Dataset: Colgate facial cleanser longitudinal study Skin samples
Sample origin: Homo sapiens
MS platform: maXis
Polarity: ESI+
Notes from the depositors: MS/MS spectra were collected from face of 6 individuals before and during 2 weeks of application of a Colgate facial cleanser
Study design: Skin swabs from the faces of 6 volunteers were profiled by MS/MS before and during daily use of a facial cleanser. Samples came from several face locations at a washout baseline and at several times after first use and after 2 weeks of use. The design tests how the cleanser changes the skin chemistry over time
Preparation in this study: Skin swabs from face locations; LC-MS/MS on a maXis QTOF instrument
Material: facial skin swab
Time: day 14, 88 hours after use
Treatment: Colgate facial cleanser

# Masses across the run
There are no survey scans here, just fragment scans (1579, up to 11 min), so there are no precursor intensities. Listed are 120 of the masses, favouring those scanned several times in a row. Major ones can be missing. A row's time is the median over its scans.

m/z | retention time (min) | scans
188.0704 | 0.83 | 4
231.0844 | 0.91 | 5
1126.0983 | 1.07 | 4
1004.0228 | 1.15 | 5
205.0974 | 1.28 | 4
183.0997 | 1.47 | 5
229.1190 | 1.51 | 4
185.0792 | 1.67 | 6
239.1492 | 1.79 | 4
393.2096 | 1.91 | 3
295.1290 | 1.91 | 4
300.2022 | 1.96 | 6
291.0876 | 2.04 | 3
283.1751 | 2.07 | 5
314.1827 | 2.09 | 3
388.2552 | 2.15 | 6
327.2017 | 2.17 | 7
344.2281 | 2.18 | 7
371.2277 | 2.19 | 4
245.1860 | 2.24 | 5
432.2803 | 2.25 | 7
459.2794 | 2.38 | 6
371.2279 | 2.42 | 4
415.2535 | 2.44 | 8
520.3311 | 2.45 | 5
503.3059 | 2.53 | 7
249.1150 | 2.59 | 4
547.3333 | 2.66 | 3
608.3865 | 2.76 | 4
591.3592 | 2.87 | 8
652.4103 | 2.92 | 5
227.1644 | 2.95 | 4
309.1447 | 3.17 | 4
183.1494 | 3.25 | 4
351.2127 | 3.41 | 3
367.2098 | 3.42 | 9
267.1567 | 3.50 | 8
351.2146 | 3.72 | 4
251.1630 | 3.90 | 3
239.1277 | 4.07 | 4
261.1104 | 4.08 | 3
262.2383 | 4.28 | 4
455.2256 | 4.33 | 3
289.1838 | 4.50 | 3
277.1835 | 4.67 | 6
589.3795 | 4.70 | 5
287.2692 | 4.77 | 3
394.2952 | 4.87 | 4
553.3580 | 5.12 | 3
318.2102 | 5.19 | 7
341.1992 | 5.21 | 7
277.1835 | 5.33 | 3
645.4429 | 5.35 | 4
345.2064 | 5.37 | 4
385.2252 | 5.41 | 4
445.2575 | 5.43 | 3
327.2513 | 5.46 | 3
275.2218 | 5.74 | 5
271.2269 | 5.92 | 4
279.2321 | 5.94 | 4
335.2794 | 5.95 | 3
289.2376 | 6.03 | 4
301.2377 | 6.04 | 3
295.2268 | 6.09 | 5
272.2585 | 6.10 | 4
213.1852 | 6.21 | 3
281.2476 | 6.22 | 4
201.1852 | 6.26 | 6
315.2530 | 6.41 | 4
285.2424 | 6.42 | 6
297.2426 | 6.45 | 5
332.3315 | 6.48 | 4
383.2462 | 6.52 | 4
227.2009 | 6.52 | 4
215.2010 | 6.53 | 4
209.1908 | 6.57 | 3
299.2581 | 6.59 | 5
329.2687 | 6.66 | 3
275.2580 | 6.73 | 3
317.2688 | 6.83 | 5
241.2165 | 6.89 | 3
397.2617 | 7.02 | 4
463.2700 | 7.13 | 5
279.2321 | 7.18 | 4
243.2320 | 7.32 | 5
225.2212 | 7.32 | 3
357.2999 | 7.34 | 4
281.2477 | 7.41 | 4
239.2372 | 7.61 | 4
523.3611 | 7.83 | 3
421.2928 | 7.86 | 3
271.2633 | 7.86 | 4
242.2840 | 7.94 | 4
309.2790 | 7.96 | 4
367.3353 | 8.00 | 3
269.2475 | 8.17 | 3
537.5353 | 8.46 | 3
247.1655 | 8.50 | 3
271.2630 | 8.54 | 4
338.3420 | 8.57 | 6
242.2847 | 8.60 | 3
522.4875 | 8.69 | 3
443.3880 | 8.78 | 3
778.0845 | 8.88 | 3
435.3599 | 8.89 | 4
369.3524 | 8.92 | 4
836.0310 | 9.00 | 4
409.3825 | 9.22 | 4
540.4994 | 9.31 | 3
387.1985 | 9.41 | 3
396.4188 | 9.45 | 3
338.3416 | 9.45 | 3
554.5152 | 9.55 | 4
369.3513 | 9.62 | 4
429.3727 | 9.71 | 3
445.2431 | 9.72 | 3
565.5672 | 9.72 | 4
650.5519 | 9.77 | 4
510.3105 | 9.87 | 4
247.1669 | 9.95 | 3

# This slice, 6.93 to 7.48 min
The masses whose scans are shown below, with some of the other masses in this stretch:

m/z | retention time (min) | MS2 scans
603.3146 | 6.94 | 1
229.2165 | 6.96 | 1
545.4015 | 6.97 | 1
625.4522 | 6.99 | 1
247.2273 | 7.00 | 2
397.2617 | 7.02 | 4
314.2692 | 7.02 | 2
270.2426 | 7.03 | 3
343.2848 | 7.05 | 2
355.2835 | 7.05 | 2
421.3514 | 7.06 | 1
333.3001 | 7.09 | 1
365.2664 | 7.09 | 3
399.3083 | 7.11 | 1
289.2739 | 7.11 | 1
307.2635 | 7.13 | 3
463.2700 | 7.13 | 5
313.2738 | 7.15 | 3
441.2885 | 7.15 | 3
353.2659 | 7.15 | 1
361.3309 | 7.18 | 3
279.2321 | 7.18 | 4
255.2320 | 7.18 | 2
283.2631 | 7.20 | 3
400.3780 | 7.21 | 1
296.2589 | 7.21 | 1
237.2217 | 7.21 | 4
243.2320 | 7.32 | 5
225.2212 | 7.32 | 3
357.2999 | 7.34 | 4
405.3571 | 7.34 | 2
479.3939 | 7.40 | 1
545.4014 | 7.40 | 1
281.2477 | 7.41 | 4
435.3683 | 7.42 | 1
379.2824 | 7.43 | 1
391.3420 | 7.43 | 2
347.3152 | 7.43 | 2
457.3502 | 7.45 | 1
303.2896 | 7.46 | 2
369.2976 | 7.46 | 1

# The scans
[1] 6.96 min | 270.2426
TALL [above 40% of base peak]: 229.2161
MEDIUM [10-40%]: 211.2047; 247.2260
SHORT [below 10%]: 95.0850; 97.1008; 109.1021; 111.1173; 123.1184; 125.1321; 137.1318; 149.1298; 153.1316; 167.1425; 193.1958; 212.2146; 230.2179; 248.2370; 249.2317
Tentative composition C16H32NO2+. (p = 0.84).
Assigned peaks:
95.0850 = C7H11+
97.1008 = C7H13+
109.1021 = C8H13+
111.1173 = C8H15+
137.1318 = C10H17+
193.1958 = C14H25+ (loss of C2H7NO2)
211.2047 = C14H27O+ (loss of C2H5NO)
229.2161 = C14H29O2+ (loss of C2H3N)

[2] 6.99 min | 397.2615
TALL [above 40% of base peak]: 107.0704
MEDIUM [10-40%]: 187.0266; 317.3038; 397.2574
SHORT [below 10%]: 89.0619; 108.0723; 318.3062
[M+H]+ of C19H40O6S; a weak lead is 2-(2-pentadecoxyethoxy)ethyl hydrogen sulfate, CCCCCCCCCCCCCCCOCCOCCOS(=O)(=O)O or something close to it. (p = 0.62).
Assigned peaks:
107.0704 = C4H11O3+
187.0266 = C4H11O6S+
317.3038 = C19H41O3+ (loss of SO3)

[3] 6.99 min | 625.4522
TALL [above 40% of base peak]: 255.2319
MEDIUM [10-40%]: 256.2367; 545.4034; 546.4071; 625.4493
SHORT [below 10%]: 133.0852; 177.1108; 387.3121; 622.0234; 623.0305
[M+H]+ of C32H64O11; a weak lead is CCCCCCCCCCCCCC(=O)OCCOCCOCCOCCOCCOCCOCCOCCOCCO or something close to it. (p = 0.50).
Assigned peaks:
255.2319 = C16H31O2+
545.4034 = C30H57O8+
625.4493 = C32H65O11+ precursor

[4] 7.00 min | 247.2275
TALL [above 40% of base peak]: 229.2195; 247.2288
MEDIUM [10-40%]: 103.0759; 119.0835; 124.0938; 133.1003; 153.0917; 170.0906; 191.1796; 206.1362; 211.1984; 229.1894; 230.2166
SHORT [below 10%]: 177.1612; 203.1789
Tentative composition C14H31O3+. This scan alone may not settle the call.

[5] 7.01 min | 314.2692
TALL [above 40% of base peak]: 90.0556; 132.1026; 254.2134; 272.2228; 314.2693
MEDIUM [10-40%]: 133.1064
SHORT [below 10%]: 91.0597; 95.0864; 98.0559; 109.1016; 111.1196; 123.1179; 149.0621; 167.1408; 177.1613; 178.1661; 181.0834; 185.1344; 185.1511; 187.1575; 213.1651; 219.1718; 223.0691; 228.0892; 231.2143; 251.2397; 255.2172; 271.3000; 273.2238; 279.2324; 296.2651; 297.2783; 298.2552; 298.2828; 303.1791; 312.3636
C18H36NO3+; most likely C18H35NO3 as [M+H]+. No structure assigned. (p = 0.97). Class: Carboxylic acids and derivatives.
Assigned peaks:
90.0556 = C3H8NO2+
95.0864 = C7H11+
109.1016 = C8H13+
123.1179 = C9H15+
132.1026 = C6H14NO2+
272.2228 = C15H30NO3+ (loss of C3H6)
314.2693 = C18H36NO3+ precursor
Possible structures for C18H35NO3 [M+H]+ (probability):
propan-2-yl 2-[dodecanoyl(methyl)amino]acetate, CCCCCCCCCCCC(=O)N(C)CC(=O)OC(C)C: 16%
not listed: 84%

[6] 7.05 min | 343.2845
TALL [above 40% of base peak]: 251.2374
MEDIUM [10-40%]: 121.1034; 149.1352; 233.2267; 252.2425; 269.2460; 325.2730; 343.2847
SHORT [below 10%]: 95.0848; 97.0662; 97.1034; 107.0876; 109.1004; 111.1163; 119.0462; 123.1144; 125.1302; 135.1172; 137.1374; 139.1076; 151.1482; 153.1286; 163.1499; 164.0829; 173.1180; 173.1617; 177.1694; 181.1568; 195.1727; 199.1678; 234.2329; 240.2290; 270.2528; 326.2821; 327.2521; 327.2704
C20H39O4+; most likely C20H38O4 as [M+H]+. No structure assigned. (p = 0.96).
Assigned peaks:
95.0848 = C7H11+
109.1004 = C8H13+
111.1163 = C8H15+
135.1172 = C10H15+
233.2267 = C17H29+
251.2374 = C17H31O+ (loss of C3H8O3)
269.2460 = C17H33O2+ (loss of C3H6O2)
325.2730 = C20H37O3+ (loss of H2O)
343.2847 = C20H39O4+ precursor

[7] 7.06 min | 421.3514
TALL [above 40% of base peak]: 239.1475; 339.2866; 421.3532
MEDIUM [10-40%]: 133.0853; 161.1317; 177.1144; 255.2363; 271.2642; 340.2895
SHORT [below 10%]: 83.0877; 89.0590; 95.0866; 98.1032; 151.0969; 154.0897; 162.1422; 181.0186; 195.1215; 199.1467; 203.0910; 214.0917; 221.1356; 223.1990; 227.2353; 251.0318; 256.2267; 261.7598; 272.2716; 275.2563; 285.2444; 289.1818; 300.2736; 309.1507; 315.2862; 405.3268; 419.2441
Tentative composition C23H49O6+. (p = 0.72).
Assigned peaks:
95.0866 = C7H11+
151.0969 = C6H15O4+
161.1317 = C12H17+
195.1215 = C8H19O5+
199.1467 = C15H19+
227.2353 = C15H31O+
239.1475 = C10H23O6+
271.2642 = C17H35O2+
275.2563 = C16H35O3+
339.2866 = C21H39O3+
421.3532 = C23H49O6+ precursor
Possible structures for C23H48O6 [M+H]+ (probability):
CCCCCCCOCCOCCOCCOCCOCCOCCCCCC: 7%
CC(C)CC(C)CCCC(C)CCOCCOCCOCCOCCOCCO: 6%
CCC(CCCCCCOCCOCCOCCOCCOCCO)CC(C)C: 6%
CCCCCCCCC(CCCC)OCCOCCOCCOCCOCCO: 5%
CC(C)CC(C)CC(C)CC(C)COCCOCCOCCOCCOCCO: 4%
not listed: 72%

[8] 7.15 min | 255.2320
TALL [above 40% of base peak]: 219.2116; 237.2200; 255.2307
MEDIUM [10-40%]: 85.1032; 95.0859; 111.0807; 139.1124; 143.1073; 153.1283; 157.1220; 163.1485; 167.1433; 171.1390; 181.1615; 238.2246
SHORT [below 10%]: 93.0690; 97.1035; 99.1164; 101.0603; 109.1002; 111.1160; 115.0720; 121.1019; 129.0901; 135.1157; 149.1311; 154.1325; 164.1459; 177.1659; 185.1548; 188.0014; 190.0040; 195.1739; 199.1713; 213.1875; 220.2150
The ion is C16H31O2+. (p = 1.00). Class: Lactones.
Assigned peaks:
93.0690 = C7H9+
95.0859 = C7H11+
99.1164 = C7H15+
101.0603 = C5H9O2+
109.1002 = C8H13+
111.0807 = C7H11O+
111.1160 = C8H15+
121.1019 = C9H13+
129.0901 = C7H13O2+
135.1157 = C10H15+
139.1124 = C9H15O+
143.1073 = C8H15O2+
153.1283 = C10H17O+
157.1220 = C9H17O2+ (loss of C7H14)
167.1433 = C11H19O+ (loss of C5H12O)
171.1390 = C10H19O2+ (loss of C6H12)
185.1548 = C11H21O2+ (loss of C5H10)
195.1739 = C13H23O+ (loss of C3H8O)
219.2116 = C16H27+ (loss of 2 H2O)
237.2200 = C16H29O+ (loss of H2O)
255.2307 = C16H31O2+ precursor
Possible structures for C16H30O2 [M+H]+ (probability):
5-hexadecanolide, CCCCCCCCCCCC1CCCC(=O)O1: 15%
5-Dodecyldihydro-2(3H)-furanone, CCCCCCCCCCCCC1CCC(=O)O1: 4%
not listed: 81%

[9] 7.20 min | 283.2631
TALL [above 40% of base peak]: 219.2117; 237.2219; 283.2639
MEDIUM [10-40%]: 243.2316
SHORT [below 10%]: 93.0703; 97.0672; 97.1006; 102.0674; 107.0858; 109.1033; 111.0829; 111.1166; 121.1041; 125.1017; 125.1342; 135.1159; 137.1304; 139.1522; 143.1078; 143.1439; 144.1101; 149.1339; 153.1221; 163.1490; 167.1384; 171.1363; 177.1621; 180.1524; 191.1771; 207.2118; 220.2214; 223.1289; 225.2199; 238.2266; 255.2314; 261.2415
The ion is C18H35O2+. May be an in-source fragment. (p = 1.00).
Assigned peaks:
93.0703 = C7H9+
97.1006 = C7H13+
107.0858 = C8H11+
111.1166 = C8H15+
135.1159 = C10H15+
171.1363 = C10H19O2+
207.2118 = C15H27+ (loss of C3H8O2)
219.2117 = C16H27+
225.2199 = C15H29O+ (loss of C3H6O)
237.2219 = C16H29O+ (loss of C2H6O)
243.2316 = C15H31O2+ (loss of C3H4)
283.2639 = C18H35O2+ precursor

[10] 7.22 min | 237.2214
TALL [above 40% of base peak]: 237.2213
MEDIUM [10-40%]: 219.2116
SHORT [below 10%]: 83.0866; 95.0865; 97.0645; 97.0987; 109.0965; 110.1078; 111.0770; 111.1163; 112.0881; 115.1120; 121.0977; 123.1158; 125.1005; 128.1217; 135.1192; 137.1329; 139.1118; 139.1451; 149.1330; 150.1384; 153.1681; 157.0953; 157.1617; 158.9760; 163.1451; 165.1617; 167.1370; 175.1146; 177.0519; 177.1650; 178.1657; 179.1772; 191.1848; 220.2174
The ion is C16H29O+. (p = 1.00).
Assigned peaks:
83.0866 = C6H11+
95.0865 = C7H11+
97.0645 = C6H9O+
111.1163 = C8H15+
115.1120 = C7H15O+
123.1158 = C9H15+
137.1329 = C10H17+
139.1118 = C9H15O+ (loss of C7H14)
149.1330 = C11H17+ (loss of C5H12O)
177.1650 = C13H21+ (loss of C3H8O)
219.2116 = C16H27+ (loss of H2O)
237.2213 = C16H29O+ precursor

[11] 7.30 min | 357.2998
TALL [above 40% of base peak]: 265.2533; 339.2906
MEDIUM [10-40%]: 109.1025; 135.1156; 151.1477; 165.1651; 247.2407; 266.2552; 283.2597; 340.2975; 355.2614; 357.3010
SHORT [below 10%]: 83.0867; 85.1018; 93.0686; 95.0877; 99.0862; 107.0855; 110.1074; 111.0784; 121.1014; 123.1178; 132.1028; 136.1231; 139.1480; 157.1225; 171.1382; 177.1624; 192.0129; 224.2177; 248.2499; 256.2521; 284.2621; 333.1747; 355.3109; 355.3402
C21H40O4, [M+H]+: MG 18:1 or an isomer (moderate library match).
Assigned peaks:
83.0867 = C6H11+
85.1018 = C6H13+
93.0686 = C7H9+
107.0855 = C8H11+
121.1014 = C9H13+
123.1178 = C9H15+
135.1156 = C10H15+
151.1477 = C11H19+
171.1382 = C10H19O2+
177.1624 = C13H21+
247.2407 = C18H31+
265.2533 = C18H33O+ (loss of C3H8O3)
339.2906 = C21H39O3+ (loss of H2O)
357.3010 = C21H41O4+ precursor

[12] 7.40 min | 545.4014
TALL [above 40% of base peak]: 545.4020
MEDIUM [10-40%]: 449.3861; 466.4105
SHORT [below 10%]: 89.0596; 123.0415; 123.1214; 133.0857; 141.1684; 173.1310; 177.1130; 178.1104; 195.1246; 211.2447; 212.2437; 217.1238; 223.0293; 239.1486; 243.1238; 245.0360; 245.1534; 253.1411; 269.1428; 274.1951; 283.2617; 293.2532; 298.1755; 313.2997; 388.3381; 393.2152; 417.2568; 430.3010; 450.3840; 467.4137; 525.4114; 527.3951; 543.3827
Tentative composition C28H58NaO8+. This ion alone may not settle the call.

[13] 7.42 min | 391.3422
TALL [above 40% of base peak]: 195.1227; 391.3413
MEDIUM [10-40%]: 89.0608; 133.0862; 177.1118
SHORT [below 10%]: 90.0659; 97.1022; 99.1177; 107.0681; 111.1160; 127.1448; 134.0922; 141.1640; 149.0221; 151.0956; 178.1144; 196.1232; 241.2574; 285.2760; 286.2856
C22H47O5+; most likely C22H46O5 as [M+H]+. No structure assigned. (p = 0.99).
Assigned peaks:
151.0956 = C6H15O4+
195.1227 = C8H19O5+
285.2760 = C18H37O2+
391.3413 = C22H47O5+ precursor
Possible structures for C22H46O5 [M+H]+ (probability):
2-[2-[2-(2-tetradecoxyethoxy)ethoxy]ethoxy]ethanol, CCCCCCCCCCCCCCOCCOCCOCCOCCO: 48%
not listed: 52%

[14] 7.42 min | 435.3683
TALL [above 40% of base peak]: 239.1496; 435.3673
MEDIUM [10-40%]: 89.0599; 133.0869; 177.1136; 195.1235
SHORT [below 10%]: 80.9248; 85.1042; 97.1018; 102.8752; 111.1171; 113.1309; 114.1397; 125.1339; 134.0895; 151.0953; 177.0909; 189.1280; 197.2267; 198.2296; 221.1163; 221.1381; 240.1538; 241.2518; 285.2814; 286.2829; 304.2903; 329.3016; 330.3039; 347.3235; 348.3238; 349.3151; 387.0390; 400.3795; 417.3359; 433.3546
C24H51O6+; most likely C24H50O6 as [M+H]+. No structure assigned. (p = 0.91).
Assigned peaks:
97.1018 = C7H13+
111.1171 = C8H15+
151.0953 = C6H15O4+
189.1280 = C13H17O+
195.1235 = C8H19O5+
197.2267 = C14H29+
239.1496 = C10H23O6+
241.2518 = C16H33O+
435.3673 = C24H51O6+ precursor
Possible structures for C24H50O6 [M+H]+ (probability):
CCCCCCCCCCCCCCOCCOCCOCCOCCOCCO: 51%
not listed: 49%

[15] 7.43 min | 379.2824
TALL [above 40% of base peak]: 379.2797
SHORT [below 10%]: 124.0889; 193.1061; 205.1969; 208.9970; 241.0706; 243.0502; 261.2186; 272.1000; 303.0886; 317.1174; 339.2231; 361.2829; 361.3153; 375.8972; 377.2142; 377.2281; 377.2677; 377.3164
The ion is C21H40NaO4+. This ion alone may not settle the call.

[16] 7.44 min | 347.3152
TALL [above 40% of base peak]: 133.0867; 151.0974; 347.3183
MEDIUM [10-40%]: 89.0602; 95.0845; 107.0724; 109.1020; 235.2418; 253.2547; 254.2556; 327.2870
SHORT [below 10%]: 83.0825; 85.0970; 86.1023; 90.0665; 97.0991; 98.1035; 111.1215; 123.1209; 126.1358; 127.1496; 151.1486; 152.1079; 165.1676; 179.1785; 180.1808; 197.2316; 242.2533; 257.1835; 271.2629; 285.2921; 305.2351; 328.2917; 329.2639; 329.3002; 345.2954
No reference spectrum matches. Tentative formulas, best first: C20H43O4+, score 0.72. If right, neutral C20H42O4, [M+H]+. Under C20H43O4+: peaks explained: 271.2629 C17H35O2+, 235.2418 C17H31+, 179.1785 C13H23+, 151.0974 C6H15O4+, 109.1020 C8H13+, 95.0845 C7H11+.

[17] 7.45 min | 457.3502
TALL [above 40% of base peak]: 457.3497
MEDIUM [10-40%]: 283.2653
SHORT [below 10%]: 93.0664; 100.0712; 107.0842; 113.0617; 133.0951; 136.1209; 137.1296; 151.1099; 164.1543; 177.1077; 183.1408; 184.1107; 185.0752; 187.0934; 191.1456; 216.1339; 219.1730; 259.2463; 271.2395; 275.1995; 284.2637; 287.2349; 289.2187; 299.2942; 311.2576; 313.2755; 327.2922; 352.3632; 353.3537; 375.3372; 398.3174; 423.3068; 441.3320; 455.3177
Elutes with scan 14, and together they fit one molecule, C24H50O6, as [M+H]+ there and [M+Na]+ here. So this ion is probably C24H50NaO6+.

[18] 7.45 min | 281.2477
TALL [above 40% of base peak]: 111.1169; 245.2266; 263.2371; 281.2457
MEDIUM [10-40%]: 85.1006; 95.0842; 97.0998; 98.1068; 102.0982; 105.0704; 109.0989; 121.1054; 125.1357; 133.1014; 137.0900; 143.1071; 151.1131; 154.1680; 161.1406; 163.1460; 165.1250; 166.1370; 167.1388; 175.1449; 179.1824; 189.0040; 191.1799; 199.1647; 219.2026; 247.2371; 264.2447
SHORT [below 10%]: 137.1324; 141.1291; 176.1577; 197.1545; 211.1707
The ion is C18H33O2+. (p = 1.00).
Assigned peaks:
85.1006 = C6H13+
95.0842 = C7H11+
97.0998 = C7H13+
105.0704 = C8H9+
111.1169 = C8H15+
133.1014 = C10H13+
137.1324 = C10H17+
143.1071 = C8H15O2+
191.1799 = C14H23+ (loss of C4H10O2)
197.1545 = C12H21O2+ (loss of C6H12)
245.2266 = C18H29+ (loss of 2 H2O)
263.2371 = C18H31O+ (loss of H2O)
281.2457 = C18H33O2+ precursor

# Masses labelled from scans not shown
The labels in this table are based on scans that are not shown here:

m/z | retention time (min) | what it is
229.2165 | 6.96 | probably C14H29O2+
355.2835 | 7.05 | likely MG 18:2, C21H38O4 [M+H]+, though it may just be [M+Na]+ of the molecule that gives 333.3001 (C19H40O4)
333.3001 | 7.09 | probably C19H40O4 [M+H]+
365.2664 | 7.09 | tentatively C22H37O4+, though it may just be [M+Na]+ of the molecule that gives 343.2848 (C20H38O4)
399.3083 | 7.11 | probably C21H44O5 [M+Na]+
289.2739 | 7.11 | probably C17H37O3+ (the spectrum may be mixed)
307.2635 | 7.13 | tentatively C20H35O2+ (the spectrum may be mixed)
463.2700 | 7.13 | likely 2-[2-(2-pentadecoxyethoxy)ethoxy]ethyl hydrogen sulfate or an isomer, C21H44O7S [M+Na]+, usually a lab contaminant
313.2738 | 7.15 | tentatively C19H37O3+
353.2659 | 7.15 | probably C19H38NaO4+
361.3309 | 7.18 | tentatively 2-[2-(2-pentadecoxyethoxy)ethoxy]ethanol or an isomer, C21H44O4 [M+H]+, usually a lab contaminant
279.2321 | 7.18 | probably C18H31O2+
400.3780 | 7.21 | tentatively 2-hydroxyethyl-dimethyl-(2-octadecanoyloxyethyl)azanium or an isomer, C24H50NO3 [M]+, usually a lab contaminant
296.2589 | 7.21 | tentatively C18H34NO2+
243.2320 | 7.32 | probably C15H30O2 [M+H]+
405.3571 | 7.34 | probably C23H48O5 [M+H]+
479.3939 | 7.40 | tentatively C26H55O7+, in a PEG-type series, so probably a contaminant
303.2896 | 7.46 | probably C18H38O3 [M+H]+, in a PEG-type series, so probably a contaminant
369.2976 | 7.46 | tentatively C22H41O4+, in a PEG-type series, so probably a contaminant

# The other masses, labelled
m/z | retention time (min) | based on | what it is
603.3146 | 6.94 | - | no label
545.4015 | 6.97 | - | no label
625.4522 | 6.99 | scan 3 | tentatively CCCCCCCCCCCCCC(=O)OCCOCCOCCOCCOCCOCCOCCOCCOCCO or an isomer, C32H64O11 [M+H]+, usually a lab contaminant
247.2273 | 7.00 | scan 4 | tentatively C14H31O3+
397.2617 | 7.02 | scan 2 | tentatively 2-(2-pentadecoxyethoxy)ethyl hydrogen sulfate or an isomer, C19H40O6S [M+H]+, usually a lab contaminant
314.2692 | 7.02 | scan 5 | probably C18H35NO3 [M+H]+
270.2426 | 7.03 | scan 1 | tentatively C16H32NO2+
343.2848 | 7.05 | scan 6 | probably C20H38O4 [M+H]+
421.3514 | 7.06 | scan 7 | tentatively C23H49O6+
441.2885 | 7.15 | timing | probably [M+H]+ of the molecule that gives 463.2700 (C21H44O7S), usually a lab contaminant
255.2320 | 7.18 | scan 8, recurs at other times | C16H31O2+ (perhaps background, or a peak's tail)
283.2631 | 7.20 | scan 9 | C18H35O2+
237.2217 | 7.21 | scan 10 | C16H29O+
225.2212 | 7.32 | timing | probably [M+H-H2O]+ of the molecule that gives 243.2320 (C15H30O2)
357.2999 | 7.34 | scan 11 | tentatively MG 18:1 or an isomer, C21H40O4 [M+H]+
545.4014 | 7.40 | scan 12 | tentatively C28H58NaO8+
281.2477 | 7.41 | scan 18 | C18H33O2+, in a PEG-type series, so probably a contaminant
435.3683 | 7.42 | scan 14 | probably C24H50O6 [M+H]+, in a PEG-type series, so probably a contaminant
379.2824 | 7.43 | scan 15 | probably C21H40NaO4+
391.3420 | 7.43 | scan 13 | probably C22H46O5 [M+H]+, in a PEG-type series, so probably a contaminant
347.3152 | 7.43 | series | likely a PEG-type polymer or detergent, in a series 44.026 Da apart in neutral mass
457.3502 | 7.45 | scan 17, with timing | probably [M+Na]+ of the molecule that gives 435.3683 (C24H50O6), in a PEG-type series, so probably a contaminant

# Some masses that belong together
- At 7.13 min, 2 masses probably come from one molecule, likely 2-[2-(2-pentadecoxyethoxy)ethoxy]ethyl hydrogen sulfate or an isomer (C21H44O7S), usually a lab contaminant: 463.2700 [M+Na]+ and 441.2885 [M+H]+.
- At 7.32 min, 2 masses probably come from one molecule, C15H30O2: 243.2320 [M+H]+ and 225.2212 [M+H-H2O]+.
- At 7.42 min, 2 masses probably come from one molecule, C24H50O6, in a PEG-type series, so probably a contaminant: 435.3683 [M+H]+ and 457.3502 [M+Na]+.